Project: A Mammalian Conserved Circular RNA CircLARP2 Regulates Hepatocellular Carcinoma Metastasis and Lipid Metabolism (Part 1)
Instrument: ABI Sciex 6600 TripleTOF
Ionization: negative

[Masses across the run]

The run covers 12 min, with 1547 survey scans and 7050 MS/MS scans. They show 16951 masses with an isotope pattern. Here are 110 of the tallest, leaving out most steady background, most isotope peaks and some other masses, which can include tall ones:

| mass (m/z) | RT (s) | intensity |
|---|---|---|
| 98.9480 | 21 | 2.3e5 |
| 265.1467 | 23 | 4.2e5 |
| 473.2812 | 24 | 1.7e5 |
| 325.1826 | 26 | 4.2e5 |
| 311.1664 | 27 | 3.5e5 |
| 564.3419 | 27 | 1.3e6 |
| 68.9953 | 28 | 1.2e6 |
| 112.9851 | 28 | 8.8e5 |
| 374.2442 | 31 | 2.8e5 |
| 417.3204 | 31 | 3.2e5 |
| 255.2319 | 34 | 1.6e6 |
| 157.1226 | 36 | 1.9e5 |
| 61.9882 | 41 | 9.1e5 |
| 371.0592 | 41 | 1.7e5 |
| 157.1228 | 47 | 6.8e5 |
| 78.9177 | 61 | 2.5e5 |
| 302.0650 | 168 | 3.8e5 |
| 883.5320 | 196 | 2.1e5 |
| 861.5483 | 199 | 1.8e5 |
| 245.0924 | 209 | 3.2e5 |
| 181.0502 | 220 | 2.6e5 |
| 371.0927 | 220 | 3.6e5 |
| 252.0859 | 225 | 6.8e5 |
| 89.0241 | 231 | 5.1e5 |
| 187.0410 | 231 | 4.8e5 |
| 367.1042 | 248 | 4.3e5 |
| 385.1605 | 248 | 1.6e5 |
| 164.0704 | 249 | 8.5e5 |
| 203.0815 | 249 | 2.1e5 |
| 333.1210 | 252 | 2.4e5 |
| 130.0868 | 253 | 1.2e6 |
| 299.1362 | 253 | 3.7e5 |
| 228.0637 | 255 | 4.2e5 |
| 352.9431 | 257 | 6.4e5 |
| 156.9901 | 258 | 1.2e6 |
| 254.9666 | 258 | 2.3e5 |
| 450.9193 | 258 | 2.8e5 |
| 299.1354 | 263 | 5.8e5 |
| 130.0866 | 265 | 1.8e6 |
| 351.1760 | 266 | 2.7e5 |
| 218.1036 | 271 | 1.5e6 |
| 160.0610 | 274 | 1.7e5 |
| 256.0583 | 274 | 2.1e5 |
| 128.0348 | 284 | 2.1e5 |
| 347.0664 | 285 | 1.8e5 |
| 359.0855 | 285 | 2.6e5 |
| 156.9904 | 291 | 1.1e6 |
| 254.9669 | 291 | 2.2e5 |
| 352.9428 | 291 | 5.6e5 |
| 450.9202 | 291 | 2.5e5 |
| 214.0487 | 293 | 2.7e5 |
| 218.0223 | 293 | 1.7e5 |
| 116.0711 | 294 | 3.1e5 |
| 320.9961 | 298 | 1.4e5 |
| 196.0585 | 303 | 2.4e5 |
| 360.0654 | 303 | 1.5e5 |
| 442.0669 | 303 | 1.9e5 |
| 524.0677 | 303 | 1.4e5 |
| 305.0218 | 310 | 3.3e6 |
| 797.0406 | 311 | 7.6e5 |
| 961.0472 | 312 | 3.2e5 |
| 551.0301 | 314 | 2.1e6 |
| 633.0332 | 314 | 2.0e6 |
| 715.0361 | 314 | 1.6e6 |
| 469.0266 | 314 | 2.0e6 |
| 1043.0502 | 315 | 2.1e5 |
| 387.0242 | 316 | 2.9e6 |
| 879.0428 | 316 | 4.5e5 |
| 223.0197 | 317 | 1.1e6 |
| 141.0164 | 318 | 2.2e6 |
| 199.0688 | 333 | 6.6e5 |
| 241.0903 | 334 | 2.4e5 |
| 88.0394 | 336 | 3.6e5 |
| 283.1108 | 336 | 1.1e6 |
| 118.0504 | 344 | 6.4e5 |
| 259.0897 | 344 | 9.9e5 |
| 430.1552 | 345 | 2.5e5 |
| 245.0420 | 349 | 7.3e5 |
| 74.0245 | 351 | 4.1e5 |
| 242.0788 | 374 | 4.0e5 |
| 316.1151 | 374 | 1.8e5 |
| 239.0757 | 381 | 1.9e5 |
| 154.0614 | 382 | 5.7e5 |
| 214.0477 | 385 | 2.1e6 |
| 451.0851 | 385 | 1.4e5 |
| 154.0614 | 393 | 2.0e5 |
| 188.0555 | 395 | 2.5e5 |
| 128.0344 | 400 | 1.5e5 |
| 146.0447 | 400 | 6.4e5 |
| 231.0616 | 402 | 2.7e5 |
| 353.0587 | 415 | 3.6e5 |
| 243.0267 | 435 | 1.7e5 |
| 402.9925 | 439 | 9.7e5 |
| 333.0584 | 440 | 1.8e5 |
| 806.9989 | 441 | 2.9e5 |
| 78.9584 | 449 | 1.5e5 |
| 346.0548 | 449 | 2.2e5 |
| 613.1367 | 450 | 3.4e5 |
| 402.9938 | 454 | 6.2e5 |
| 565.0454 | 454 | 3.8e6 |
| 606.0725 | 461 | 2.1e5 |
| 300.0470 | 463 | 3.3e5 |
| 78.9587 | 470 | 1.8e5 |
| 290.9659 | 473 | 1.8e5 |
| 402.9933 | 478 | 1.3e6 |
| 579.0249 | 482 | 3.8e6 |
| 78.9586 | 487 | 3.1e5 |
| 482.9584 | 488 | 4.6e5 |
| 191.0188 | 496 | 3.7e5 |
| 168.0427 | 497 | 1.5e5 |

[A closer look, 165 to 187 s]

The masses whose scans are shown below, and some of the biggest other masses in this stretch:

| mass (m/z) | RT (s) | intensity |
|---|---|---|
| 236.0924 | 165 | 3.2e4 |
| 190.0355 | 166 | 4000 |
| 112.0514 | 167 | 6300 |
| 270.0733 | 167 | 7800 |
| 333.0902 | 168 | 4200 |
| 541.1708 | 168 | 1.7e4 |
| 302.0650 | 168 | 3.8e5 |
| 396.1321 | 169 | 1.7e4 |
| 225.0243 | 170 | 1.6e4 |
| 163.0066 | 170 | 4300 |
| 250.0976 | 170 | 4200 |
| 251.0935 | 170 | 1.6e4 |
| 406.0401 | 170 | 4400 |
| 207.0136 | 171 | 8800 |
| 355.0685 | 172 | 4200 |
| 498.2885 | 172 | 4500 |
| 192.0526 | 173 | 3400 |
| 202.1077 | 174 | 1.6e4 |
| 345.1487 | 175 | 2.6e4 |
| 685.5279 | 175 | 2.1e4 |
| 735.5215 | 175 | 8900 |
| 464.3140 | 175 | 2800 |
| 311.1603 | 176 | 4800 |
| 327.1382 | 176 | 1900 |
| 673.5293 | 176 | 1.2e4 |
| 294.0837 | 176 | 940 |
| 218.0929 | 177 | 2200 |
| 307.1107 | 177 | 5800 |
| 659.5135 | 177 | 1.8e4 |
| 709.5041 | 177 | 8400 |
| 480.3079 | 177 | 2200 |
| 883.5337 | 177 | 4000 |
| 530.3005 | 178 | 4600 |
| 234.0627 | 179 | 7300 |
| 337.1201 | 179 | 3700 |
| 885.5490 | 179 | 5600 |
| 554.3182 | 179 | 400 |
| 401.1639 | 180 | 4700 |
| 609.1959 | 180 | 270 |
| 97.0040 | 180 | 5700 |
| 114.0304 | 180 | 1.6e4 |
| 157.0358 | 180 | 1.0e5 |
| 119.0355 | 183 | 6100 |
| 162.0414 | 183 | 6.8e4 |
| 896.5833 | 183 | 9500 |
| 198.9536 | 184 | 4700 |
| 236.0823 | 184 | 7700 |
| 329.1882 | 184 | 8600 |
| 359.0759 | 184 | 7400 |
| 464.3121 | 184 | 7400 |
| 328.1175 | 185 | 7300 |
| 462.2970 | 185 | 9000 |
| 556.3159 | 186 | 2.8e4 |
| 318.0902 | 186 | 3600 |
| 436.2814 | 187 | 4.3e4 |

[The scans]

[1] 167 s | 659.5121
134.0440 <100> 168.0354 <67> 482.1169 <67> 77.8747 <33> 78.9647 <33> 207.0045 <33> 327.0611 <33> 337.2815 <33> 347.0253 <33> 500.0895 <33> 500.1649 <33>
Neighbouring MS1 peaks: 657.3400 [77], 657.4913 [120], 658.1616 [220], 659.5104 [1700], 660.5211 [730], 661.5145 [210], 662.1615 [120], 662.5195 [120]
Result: Tentative composition C36H72N2O6P-. This scan alone may not settle the call.

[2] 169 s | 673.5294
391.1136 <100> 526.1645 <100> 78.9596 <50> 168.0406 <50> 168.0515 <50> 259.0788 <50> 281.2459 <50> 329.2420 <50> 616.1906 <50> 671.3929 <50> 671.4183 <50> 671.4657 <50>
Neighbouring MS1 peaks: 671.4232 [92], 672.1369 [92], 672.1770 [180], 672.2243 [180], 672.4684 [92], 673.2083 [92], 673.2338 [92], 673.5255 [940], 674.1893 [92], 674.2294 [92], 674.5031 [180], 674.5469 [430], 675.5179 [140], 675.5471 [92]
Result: Tentative composition C37H74N2O6P-.

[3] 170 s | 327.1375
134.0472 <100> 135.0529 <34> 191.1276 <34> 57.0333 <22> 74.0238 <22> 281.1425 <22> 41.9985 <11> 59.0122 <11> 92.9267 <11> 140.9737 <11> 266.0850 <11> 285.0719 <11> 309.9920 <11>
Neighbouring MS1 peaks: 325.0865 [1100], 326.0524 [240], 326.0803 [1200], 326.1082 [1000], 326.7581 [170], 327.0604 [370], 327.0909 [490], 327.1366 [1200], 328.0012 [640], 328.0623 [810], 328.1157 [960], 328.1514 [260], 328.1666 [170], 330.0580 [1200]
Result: By mass alone: 74.0238 C2H4NO2-, 57.0333 C3H5O-. Possible markers: 74.0238 (glycinate).

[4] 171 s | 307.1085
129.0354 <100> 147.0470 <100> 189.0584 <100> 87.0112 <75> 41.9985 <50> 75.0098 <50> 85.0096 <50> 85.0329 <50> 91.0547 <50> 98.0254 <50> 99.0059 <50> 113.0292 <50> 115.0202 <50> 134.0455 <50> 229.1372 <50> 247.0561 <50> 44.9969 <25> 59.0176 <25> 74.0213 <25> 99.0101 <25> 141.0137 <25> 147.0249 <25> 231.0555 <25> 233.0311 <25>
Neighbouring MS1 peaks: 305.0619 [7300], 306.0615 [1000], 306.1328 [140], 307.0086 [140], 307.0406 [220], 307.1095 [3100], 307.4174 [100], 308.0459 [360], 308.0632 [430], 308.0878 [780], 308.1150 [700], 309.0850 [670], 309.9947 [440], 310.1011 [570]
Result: By mass alone: 99.0101 C4H3O3-, 98.0254 C4H4NO2-, 75.0098 C2H3O3-.

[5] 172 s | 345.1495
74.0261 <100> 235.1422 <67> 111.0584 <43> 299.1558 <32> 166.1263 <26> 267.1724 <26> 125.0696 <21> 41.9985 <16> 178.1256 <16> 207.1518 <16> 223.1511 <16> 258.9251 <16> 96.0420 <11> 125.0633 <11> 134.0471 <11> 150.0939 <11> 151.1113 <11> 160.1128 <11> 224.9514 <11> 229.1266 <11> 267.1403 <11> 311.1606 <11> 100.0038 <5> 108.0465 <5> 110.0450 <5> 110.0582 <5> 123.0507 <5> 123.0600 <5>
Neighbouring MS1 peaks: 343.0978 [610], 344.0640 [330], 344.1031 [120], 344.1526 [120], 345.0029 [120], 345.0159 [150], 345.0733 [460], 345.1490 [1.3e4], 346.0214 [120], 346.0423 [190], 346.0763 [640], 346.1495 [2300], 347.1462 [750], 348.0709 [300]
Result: Precursor loses H2S to 311.1606. By mass alone: 108.0465 C6H6NO-, 100.0038 C3H2NO3-, 74.0261 C2H4NO2-. Possible markers: 74.0261 (glycinate).

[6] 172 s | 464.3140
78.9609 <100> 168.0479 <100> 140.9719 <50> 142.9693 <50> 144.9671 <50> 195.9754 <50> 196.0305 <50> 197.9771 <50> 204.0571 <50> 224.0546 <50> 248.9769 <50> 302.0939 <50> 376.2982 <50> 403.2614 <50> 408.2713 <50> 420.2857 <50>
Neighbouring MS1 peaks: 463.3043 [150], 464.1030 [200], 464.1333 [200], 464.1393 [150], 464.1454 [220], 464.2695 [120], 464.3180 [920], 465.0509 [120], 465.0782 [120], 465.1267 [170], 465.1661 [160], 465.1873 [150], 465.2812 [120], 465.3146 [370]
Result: Tentative composition C23H47NO6P-. This scan alone may not settle the call. The spectrum may be mixed.

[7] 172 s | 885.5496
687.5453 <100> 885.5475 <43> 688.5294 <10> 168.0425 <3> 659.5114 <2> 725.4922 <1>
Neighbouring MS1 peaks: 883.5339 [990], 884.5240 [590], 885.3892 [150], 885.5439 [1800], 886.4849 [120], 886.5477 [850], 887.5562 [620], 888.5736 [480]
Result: Tentative composition C47H82O13P-. This scan alone may not settle the call.

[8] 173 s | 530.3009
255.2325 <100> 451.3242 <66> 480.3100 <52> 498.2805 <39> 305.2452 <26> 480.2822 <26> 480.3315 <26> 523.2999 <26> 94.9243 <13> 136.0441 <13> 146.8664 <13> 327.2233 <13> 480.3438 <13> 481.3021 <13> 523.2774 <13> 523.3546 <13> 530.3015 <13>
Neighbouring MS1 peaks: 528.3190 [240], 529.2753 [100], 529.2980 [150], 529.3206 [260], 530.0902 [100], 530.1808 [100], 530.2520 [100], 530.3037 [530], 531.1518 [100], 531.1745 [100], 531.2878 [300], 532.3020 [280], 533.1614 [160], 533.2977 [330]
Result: The ion is C24H50ClNO7P-. This scan alone may not settle the call. The spectrum may be mixed.

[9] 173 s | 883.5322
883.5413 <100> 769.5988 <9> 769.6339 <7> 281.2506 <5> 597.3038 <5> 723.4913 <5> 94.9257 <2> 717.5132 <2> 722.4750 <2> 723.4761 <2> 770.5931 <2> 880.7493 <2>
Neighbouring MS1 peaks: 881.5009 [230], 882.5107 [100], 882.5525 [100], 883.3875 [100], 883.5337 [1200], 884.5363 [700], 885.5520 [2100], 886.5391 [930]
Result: Tentative composition C47H80O13P-. This scan alone may not settle the call.

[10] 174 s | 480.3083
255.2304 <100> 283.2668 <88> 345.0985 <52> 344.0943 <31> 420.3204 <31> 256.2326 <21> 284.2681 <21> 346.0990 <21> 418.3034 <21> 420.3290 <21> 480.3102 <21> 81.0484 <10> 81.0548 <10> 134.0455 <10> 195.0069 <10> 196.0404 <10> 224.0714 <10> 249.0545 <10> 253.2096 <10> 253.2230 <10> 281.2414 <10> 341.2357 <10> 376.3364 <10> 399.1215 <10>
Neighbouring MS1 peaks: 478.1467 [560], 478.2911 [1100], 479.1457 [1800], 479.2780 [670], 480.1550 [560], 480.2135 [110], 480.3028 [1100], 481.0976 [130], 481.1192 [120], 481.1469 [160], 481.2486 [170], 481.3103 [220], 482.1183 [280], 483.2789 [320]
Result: Tentative composition C23H47NO7P-.

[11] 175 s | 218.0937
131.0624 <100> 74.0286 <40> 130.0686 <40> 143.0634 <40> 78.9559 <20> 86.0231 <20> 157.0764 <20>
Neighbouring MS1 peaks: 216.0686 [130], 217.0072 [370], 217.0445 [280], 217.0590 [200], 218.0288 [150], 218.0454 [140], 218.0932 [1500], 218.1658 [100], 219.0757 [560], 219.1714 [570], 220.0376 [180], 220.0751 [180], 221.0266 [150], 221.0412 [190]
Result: Tentative composition C11H12N3O2-. This scan alone may not settle the call. Much of the strong signal is not assigned to this ion.

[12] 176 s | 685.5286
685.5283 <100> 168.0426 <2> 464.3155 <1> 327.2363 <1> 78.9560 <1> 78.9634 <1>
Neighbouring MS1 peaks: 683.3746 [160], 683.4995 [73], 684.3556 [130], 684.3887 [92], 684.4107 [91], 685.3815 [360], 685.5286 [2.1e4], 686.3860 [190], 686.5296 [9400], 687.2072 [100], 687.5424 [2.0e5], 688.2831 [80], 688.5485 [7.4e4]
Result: Tentative composition C38H74N2O6P-.

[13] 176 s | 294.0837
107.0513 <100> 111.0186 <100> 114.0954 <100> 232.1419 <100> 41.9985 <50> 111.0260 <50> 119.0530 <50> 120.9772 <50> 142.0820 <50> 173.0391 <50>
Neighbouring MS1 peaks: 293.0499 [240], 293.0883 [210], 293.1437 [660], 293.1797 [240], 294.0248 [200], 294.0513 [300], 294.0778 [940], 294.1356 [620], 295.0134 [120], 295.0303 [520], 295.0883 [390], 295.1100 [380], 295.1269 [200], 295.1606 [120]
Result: Tentative composition C11H12N5O5-. Another ion of the same compound would help confirm this. Much of the strong signal is not assigned to this ion.

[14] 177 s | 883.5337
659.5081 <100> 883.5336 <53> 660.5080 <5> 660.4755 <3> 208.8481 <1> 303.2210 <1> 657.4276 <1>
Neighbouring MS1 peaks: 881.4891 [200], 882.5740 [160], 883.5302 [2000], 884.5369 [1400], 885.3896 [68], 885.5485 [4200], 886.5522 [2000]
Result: Likely formula C47H81O13P ([M-H]-, ion C47H80O13P-). This scan alone may not settle the call.

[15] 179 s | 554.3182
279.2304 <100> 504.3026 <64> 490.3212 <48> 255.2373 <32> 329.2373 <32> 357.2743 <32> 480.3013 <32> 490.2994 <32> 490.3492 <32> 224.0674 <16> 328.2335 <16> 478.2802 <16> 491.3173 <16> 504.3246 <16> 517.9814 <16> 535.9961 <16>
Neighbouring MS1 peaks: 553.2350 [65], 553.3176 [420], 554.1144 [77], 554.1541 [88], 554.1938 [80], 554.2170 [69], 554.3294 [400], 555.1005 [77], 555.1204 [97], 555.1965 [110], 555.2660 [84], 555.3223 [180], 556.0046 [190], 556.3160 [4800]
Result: A weak lead: LPE 22:2, C27H52NO7P, [M+Na-2H]-. Another ion of the same compound would help confirm this.

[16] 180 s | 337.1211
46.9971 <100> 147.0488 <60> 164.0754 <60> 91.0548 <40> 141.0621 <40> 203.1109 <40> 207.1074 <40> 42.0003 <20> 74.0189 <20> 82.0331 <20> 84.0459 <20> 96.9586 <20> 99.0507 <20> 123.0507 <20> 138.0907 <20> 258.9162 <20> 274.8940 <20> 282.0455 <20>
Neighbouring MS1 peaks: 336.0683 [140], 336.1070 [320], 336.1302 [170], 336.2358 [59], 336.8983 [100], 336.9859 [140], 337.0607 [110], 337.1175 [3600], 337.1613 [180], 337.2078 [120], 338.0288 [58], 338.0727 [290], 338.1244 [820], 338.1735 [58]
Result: Likely formula C16H22N2O4S ([M-H]-, ion C16H21N2O4S-). This scan alone may not settle the call.
Structure candidates for C16H22N2O4S [M-H]-, most likely first: N-acetyl-methionyl-phenylalanine, CSCCC(NC(C)=O)C(=O)NC(Cc1ccccc1)C(=O)O (0.27); CSCCCC(NC=O)C(=O)NC(Cc1ccccc1)C(=O)O (in silico) (0.03); none of these (0.70)

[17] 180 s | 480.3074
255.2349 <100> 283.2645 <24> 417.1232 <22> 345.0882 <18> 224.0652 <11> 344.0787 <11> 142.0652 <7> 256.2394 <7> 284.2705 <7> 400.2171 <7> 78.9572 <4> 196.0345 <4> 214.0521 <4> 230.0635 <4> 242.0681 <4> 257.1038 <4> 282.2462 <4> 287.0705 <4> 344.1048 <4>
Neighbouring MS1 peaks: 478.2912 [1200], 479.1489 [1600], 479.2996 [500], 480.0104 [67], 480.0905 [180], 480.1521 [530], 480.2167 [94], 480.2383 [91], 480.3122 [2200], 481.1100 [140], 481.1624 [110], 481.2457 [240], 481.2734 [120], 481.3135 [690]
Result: Likely formula C23H48NO7P ([M-H]-, ion C23H47NO7P-). This scan alone may not settle the call.
Structure candidates for C23H48NO7P [M-H]-, most likely first: CCCCCCCCCCCCCCCC(=O)OCC(O)COP(=O)(O)OCCN(C)C (0.28); CCCCCCCCCCCCCCCC(=O)OC(COCC)COP(=O)(O)OCCN (0.09); CCCCCCCCCCCCCCCC(=O)OCC(CO)OP(=O)(O)OCCN(C)C (0.03); none of these (0.60)

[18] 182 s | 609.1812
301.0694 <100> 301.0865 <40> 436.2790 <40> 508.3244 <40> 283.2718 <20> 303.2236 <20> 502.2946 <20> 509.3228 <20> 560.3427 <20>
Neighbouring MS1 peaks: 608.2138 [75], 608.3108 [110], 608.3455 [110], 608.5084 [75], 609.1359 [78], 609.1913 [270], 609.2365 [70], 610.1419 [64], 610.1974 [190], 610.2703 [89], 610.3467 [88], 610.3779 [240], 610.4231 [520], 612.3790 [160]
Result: Likely formula C28H34O15 ([M-H]-, ion C28H33O15-).

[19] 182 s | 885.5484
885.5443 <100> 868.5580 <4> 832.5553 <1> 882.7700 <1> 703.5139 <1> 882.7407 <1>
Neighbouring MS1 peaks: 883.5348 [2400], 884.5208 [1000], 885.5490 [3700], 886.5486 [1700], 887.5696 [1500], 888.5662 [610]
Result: Tentative composition C47H82O13P-. This scan alone may not settle the call.

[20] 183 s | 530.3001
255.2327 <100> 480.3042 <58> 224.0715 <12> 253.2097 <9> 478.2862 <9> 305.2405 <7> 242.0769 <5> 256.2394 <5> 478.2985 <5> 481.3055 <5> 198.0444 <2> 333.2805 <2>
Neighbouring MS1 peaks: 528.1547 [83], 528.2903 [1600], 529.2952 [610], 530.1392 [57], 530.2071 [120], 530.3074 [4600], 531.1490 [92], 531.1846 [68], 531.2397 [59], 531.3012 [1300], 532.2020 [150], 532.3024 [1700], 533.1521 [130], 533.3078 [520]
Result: Probably LPC 16:0, C24H50NO7P, as [M+Cl]-.

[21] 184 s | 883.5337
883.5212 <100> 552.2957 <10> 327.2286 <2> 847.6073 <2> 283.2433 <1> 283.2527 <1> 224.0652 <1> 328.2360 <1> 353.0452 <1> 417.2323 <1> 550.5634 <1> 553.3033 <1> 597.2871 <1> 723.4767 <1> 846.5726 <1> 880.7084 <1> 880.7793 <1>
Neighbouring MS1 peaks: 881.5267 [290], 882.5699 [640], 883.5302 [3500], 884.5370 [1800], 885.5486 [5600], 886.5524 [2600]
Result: Likely formula C47H81O13P ([M-H]-, ion C47H80O13P-). This scan alone may not settle the call.

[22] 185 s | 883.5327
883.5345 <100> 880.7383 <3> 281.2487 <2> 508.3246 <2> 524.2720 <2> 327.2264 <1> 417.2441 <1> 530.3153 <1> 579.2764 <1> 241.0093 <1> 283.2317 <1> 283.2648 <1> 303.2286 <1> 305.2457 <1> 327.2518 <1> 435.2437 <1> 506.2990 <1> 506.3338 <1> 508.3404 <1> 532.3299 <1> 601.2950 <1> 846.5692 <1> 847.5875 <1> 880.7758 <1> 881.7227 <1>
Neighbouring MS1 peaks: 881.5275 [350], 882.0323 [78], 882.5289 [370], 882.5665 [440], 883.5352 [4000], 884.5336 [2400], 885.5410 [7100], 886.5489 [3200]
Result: Tentative composition C47H80O13P-.

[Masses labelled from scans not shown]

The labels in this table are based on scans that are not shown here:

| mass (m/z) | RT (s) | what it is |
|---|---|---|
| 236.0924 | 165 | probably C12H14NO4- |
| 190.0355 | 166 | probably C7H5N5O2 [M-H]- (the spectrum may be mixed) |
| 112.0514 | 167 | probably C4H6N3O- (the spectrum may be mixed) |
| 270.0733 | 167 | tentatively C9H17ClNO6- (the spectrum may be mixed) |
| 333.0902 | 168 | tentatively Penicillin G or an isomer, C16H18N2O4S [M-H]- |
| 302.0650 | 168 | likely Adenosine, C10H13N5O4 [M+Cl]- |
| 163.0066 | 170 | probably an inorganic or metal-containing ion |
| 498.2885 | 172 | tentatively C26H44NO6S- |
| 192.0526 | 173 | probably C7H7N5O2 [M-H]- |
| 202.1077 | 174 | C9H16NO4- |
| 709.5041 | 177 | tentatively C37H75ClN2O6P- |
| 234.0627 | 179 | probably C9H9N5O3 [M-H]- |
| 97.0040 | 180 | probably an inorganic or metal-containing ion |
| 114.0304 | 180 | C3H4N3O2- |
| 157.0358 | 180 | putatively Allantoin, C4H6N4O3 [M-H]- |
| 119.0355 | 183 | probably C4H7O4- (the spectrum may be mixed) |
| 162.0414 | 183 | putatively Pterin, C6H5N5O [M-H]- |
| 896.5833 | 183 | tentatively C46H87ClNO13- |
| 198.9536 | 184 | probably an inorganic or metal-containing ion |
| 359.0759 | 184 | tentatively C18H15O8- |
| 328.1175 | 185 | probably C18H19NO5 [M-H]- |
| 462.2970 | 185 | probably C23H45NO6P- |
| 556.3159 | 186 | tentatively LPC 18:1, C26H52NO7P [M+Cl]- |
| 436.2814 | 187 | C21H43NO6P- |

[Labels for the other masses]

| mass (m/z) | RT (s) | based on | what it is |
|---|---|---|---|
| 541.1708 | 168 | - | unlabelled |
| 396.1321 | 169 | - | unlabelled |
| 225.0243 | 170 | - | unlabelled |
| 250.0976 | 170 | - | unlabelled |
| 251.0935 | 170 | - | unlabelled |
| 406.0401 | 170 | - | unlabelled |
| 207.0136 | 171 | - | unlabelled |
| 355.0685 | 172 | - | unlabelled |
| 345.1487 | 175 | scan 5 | unlabelled |
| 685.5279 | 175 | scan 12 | tentatively C38H74N2O6P- |
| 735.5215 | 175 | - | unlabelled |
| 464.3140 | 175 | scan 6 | tentatively C23H47NO6P- (the spectrum may be mixed) |
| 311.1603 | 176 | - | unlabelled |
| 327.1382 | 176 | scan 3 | unlabelled |
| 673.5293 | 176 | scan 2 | tentatively C37H74N2O6P- |
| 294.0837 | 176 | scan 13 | tentatively C11H12N5O5- (the spectrum may be mixed) |
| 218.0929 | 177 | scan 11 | tentatively C11H12N3O2- (the spectrum may be mixed) |
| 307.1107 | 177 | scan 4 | unlabelled |
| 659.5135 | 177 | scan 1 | tentatively C36H72N2O6P- |
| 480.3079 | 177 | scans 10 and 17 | probably C23H48NO7P [M-H]- |
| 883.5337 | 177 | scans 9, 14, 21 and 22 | probably C47H81O13P [M-H]- |
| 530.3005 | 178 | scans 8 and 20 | likely LPC 16:0, C24H50NO7P [M+Cl]- |
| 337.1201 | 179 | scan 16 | probably C16H22N2O4S [M-H]- |
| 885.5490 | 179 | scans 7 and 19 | tentatively C47H82O13P- |
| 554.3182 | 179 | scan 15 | tentatively LPE 22:2, C27H52NO7P [M+Na-2H]- |
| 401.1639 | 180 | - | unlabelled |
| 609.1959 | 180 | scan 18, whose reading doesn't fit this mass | unlabelled |
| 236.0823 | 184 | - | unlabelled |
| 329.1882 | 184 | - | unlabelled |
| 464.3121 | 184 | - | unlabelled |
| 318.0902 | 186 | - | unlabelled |